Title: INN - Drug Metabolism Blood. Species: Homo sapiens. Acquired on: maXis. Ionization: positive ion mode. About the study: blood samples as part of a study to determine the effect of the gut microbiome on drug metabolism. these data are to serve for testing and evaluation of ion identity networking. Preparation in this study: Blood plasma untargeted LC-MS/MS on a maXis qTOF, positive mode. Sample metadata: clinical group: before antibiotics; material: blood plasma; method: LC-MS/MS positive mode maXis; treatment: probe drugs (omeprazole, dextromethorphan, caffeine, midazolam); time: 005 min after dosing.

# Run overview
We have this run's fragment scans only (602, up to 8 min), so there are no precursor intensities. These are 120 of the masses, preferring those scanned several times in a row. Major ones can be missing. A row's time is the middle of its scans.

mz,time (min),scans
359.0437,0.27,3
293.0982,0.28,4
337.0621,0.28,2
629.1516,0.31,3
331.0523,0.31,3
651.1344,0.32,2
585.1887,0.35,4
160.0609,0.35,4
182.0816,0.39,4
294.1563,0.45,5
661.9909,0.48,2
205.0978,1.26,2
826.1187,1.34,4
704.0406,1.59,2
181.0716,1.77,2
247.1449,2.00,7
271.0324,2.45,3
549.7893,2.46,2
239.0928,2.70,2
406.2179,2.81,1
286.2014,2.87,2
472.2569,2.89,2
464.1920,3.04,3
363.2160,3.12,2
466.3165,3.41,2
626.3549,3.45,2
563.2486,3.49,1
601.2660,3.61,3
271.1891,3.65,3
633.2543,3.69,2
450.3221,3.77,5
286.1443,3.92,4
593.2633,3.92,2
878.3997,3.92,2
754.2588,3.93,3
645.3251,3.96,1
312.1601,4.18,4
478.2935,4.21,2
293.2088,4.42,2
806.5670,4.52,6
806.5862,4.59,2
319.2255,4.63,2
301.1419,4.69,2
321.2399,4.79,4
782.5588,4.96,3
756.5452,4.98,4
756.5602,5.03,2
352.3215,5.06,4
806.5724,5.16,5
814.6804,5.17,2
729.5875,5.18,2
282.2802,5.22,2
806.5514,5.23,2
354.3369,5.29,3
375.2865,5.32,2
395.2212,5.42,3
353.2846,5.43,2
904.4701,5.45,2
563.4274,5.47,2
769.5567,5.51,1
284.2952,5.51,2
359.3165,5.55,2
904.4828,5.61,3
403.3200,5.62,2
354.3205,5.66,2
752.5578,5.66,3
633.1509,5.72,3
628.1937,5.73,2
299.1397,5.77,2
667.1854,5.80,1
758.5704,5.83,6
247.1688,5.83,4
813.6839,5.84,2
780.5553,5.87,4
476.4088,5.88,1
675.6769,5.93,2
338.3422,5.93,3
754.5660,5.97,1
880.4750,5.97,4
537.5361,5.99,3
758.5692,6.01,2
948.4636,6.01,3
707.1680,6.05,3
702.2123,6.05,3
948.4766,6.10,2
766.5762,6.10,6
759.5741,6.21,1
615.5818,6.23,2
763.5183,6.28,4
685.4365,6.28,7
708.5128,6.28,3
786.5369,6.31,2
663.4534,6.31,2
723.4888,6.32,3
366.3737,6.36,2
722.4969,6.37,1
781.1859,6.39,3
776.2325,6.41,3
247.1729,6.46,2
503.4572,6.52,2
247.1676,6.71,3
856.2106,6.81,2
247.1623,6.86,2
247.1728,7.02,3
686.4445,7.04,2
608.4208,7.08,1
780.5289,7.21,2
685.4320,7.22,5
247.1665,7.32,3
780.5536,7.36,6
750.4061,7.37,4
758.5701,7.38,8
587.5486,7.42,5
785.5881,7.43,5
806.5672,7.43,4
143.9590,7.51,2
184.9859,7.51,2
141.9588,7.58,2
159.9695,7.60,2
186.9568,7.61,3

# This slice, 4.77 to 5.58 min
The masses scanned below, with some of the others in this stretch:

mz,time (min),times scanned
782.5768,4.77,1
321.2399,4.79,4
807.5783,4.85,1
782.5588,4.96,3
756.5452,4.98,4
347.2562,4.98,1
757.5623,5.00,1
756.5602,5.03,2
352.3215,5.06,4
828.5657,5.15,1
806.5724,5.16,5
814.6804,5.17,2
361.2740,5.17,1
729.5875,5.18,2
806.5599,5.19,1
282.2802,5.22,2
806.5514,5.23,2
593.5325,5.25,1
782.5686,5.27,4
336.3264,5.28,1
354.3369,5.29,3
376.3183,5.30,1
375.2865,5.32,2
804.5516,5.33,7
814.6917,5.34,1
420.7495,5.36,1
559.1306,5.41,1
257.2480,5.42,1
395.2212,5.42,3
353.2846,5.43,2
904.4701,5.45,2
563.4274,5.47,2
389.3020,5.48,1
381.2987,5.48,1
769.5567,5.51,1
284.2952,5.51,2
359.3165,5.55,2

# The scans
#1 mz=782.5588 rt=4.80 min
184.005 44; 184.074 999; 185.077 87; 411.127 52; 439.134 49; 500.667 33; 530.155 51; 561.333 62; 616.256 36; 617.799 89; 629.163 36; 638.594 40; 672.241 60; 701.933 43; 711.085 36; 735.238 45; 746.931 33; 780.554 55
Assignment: Composition C42H82NNaO8P+; not identified further. Likely class: Glycerophospholipids. This ion alone may not settle the call.

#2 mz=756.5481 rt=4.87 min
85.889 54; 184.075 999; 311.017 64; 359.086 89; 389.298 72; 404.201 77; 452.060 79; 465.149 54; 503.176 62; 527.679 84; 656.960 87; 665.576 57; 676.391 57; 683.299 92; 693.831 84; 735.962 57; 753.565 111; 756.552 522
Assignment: Tentative composition C42H79NO8P+.

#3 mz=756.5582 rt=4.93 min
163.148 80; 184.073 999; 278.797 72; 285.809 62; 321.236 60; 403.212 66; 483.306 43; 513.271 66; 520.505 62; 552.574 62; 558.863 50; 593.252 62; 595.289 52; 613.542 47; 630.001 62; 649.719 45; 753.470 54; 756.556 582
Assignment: Level 3: PC 34:3 | C42H78NO8P | [M+H]+.
Assigned peaks:
  756.556 = precursor
  552.574 = C36H74NO2+
  483.306 = C23H48O8P+
  184.073 = C5H15NO4P+
  163.148 = C12H19+

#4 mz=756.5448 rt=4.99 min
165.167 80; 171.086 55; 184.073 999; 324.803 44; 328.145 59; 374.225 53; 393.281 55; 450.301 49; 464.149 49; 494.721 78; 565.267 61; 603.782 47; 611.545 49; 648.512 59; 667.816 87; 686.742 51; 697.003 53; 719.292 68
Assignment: A weak lead: PC 34:3, C42H78NO8P, [M+H]+. This scan alone may not settle the call.
Assigned peaks:
  648.512 = C39H71NO4P+
  611.545 = C41H71O3+
  450.301 = C22H45NO6P+
  184.073 = C5H15NO4P+

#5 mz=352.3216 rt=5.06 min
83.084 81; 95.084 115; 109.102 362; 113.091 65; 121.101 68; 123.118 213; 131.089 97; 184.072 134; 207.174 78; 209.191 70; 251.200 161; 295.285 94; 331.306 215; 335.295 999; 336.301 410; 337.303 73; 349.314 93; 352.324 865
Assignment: Tentative composition C22H42NO2+.
Assigned peaks:
  352.324 = precursor
  335.295 = C22H39O2+
  251.200 = C16H27O2+
  209.191 = C14H25O+
  207.174 = C14H23O+
  123.118 = C9H15+
  121.101 = C9H13+
  109.102 = C8H13+
  95.084 = C7H11+
  83.084 = C6H11+

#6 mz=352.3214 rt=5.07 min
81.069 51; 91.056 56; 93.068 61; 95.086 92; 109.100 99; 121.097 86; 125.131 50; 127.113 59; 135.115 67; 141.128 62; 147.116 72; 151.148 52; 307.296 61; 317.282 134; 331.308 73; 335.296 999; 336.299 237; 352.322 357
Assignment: Tentative composition C22H42NO2+.
Assigned peaks:
  352.322 = precursor
  335.296 = C22H39O2+
  317.282 = C22H37O+
  307.296 = C21H39O+
  151.148 = C11H19+
  147.116 = C11H15+
  141.128 = C9H17O+
  135.115 = C10H15+
  127.113 = C8H15O+
  125.131 = C9H17+
  109.100 = C8H13+
  95.086 = C7H11+
  81.069 = C6H9+

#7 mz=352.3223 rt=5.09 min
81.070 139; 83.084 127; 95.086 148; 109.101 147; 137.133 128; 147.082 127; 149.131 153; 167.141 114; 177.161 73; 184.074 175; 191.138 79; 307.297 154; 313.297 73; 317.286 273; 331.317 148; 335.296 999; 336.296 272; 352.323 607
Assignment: Tentative composition C22H42NO2+.
Assigned peaks:
  352.323 = precursor
  335.296 = C22H39O2+
  317.286 = C22H37O+
  307.297 = C21H39O+
  149.131 = C11H17+
  147.082 = C10H11O+
  137.133 = C10H17+
  109.101 = C8H13+
  95.086 = C7H11+
  83.084 = C6H11+
  81.070 = C6H9+

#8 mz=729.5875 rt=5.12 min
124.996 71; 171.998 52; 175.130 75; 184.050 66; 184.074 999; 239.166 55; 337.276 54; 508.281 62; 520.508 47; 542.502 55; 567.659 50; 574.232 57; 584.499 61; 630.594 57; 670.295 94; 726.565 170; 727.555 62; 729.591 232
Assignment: SM 36:2;O2, C41H81N2O6P, [M+H]+; sphingomyelin by its class-specific fragments. Only the total of carbons and double bonds is known.
Assigned peaks:
  729.591 = precursor
  630.594 = C38H81NO3P+
  520.508 = C34H66NO2+

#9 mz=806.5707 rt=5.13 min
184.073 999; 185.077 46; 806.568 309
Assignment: PC 38:6, C46H80NO8P, [M+H]+; phosphatidylcholine by its class-specific fragments.
Assigned peaks:
  806.568 = precursor
  184.073 = C5H15NO4P+

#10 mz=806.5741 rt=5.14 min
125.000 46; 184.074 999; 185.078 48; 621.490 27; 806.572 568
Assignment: PC 38:6, C46H80NO8P, [M+H]+; phosphatidylcholine by its class-specific fragments.
Assigned peaks:
  806.572 = precursor
  125.000 = C2H6O4P+

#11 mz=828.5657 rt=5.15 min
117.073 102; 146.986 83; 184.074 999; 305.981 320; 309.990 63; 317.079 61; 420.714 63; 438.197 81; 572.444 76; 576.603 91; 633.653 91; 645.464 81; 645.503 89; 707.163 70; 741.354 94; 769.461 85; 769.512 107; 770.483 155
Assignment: Tentative composition C43H84NNaO10P+. This ion alone may not settle the call.
Assigned peaks:
  576.603 = C39H78NO+
  146.986 = C4H4O4P+

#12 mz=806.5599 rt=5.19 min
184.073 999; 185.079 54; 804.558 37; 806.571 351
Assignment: C46H81NO8P+; most likely C46H80NO8P as [M+H]+. No structure assigned. Likely class: Glycerophospholipids.
Assigned peaks:
  806.571 = precursor
  184.073 = C5H15NO4P+

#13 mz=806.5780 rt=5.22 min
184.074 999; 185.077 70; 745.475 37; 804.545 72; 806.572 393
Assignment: C46H81NO8P+; most likely C46H80NO8P as [M+H]+. No structure assigned. Likely class: Glycerophospholipids.

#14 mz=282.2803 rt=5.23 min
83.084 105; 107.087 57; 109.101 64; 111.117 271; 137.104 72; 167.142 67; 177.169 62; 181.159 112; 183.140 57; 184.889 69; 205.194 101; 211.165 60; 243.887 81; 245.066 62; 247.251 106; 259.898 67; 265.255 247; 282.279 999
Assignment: C18H36NO+; most likely C18H35NO as [M+H]+. No structure assigned.

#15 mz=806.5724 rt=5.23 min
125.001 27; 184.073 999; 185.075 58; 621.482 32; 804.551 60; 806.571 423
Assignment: [M+H]+ of PC 38:6, C46H80NO8P (rule-based lipid annotation).
Assigned peaks:
  806.571 = precursor
  184.073 = C5H15NO4P+

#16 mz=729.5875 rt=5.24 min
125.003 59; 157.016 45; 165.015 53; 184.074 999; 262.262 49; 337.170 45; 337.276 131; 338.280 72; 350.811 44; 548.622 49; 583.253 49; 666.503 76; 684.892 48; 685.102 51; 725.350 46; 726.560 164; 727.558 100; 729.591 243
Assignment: Level 3: SM 36:2;O2 | C41H81N2O6P | [M+H]+. Only the total of carbons and double bonds is known.

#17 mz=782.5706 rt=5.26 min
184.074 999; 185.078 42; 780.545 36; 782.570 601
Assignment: C44H81NO8P+; most likely C44H80NO8P as [M+H]+. No structure assigned. Likely class: Glycerophospholipids.

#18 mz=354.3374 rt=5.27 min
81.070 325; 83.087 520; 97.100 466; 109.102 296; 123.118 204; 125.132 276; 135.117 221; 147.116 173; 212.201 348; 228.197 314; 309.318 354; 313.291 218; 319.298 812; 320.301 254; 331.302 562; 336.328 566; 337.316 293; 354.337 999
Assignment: C22H44NO2+; most likely C22H43NO2 as [M+H]+. No structure assigned.
Assigned peaks:
  354.337 = precursor
  336.328 = C22H42NO+
  319.298 = C22H39O+
  309.318 = C21H41O+
  228.197 = C13H26NO2+
  212.201 = C13H26NO+
  147.116 = C11H15+
  135.117 = C10H15+
  125.132 = C9H17+
  123.118 = C9H15+
  109.102 = C8H13+
  97.100 = C7H13+
  83.087 = C6H11+
  81.070 = C6H9+

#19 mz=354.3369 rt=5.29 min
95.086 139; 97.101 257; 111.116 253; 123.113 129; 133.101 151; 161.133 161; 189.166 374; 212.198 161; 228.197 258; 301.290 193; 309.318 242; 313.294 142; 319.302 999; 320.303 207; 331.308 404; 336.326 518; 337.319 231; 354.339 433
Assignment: Tentative composition C22H44NO2+.
Structure candidates for C22H43NO2 [M+H]+, most likely first:
  22-aminodocos-13-enoic acid, NCCCCCCCCC=CCCCCCCCCCCCC(=O)O (0.05)
  other (0.95)
Assigned peaks:
  354.339 = precursor
  336.326 = C22H42NO+
  319.302 = C22H39O+
  309.318 = C21H41O+
  301.290 = C22H37+
  228.197 = C13H26NO2+
  189.166 = C14H21+
  161.133 = C12H17+
  133.101 = C10H13+
  111.116 = C8H15+
  97.101 = C7H13+
  95.086 = C7H11+

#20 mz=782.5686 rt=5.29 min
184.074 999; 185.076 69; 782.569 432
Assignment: C44H81NO8P+; most likely C44H80NO8P as [M+H]+. No structure assigned. Likely class: Glycerophospholipids.

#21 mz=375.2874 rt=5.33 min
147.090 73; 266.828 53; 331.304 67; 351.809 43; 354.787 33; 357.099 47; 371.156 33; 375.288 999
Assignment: Tentative composition C22H40NaO3+. This ion alone may not settle the call.

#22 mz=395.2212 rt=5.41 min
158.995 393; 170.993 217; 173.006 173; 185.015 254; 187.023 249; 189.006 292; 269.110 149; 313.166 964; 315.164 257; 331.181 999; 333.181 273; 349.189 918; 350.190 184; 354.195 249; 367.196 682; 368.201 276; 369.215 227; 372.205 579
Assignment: Candidate ion formulas, none certain: C17H35N2O6S+ 0.09.

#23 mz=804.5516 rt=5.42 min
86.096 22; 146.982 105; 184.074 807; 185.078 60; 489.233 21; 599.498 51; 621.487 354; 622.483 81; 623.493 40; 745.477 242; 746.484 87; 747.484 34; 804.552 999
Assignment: Appears at about the same time as scan 17, and together they fit one molecule, C44H80NO8P, as [M+H]+ there and [M+Na]+ here. That would make the ion C44H80NNaO8P+.
Assigned peaks:
  804.552 = precursor
  745.477 = C41H71NaO8P+
  146.982 = C2H5NaO4P+

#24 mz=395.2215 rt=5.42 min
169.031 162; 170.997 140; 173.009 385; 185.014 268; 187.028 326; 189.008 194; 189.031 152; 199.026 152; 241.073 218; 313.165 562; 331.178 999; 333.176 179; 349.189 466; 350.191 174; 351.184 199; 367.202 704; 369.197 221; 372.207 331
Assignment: Candidate ion formulas, none certain: C17H35N2O6S+ 0.10.

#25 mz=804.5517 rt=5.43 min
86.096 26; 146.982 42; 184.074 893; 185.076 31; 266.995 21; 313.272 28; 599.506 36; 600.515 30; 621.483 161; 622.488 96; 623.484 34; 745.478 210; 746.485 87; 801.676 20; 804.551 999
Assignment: Elutes with scan 17, and the two masses fit one molecule, C44H80NO8P, as [M+H]+ there and [M+Na]+ here. So this ion is probably C44H80NNaO8P+.
Assigned peaks:
  804.551 = precursor
  745.478 = C41H71NaO8P+
  146.982 = C2H5NaO4P+

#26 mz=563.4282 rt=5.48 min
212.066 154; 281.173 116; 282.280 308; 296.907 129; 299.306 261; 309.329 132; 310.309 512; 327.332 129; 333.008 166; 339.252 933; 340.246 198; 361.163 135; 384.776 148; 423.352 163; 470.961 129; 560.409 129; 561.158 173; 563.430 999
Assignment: Tentative composition C32H60NaO6+. This scan alone may not settle the call.

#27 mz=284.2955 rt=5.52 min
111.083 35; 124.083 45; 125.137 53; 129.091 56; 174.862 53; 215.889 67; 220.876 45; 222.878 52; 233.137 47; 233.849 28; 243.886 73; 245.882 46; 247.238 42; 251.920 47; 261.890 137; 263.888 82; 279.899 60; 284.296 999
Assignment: Tentative composition C18H38NO+. This scan alone may not settle the call.

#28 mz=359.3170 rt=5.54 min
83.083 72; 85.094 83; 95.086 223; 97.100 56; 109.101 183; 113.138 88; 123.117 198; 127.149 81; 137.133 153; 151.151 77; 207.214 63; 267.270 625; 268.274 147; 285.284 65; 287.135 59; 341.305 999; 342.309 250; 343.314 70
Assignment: Probably MG 18:0, C21H42O4, as [M+H]+.
Assigned peaks:
  341.305 = C21H41O3+
  267.270 = C18H35O+
  137.133 = C10H17+
  127.149 = C9H19+
  123.117 = C9H15+
  109.101 = C8H13+
  97.100 = C7H13+
  95.086 = C7H11+

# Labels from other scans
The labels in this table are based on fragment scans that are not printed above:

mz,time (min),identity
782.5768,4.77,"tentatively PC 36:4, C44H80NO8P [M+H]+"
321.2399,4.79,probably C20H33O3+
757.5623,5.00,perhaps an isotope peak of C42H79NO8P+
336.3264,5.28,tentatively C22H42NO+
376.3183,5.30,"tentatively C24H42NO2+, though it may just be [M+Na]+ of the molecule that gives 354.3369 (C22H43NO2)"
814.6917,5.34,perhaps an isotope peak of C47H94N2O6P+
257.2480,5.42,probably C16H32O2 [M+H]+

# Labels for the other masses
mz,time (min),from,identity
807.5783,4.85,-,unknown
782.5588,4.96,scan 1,probably C42H82NNaO8P+
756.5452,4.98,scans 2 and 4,"tentatively PC 34:3, C42H78NO8P [M+H]+"
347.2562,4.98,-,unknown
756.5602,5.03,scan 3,"PC 34:3, C42H78NO8P [M+H]+"
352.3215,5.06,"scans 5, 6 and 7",tentatively C22H42NO2+
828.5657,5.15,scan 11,tentatively C43H84NNaO10P+
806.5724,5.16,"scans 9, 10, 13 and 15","PC 38:6, C46H80NO8P [M+H]+"
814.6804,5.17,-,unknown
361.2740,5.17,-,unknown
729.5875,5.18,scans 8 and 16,"SM 36:2;O2, C41H81N2O6P [M+H]+"
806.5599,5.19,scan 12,probably C46H80NO8P [M+H]+
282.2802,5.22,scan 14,probably C18H35NO [M+H]+
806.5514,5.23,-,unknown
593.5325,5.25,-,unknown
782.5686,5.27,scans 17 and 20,probably C44H80NO8P [M+H]+
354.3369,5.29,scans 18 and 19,probably C22H43NO2 [M+H]+
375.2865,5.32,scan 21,tentatively C22H40NaO3+
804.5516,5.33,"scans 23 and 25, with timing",probably [M+Na]+ of the molecule that gives 782.5686 (C44H80NO8P)
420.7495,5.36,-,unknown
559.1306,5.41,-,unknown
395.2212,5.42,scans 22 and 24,unknown
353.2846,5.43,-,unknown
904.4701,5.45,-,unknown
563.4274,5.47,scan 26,tentatively C32H60NaO6+
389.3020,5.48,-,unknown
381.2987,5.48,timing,probably [M+Na]+ of the molecule that gives 359.3165 (likely MG 18:0)
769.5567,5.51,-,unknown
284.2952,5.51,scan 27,tentatively C18H38NO+
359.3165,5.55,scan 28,"likely MG 18:0, C21H42O4 [M+H]+"

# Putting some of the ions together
- At 5.27 min, 2 masses probably come from one molecule, C44H80NO8P: 782.5686 [M+H]+ and 804.5516 [M+Na]+.
- At 5.55 min, 2 masses probably come from one molecule, likely MG 18:0 (C21H42O4): 359.3165 [M+H]+ and 381.2987 [M+Na]+.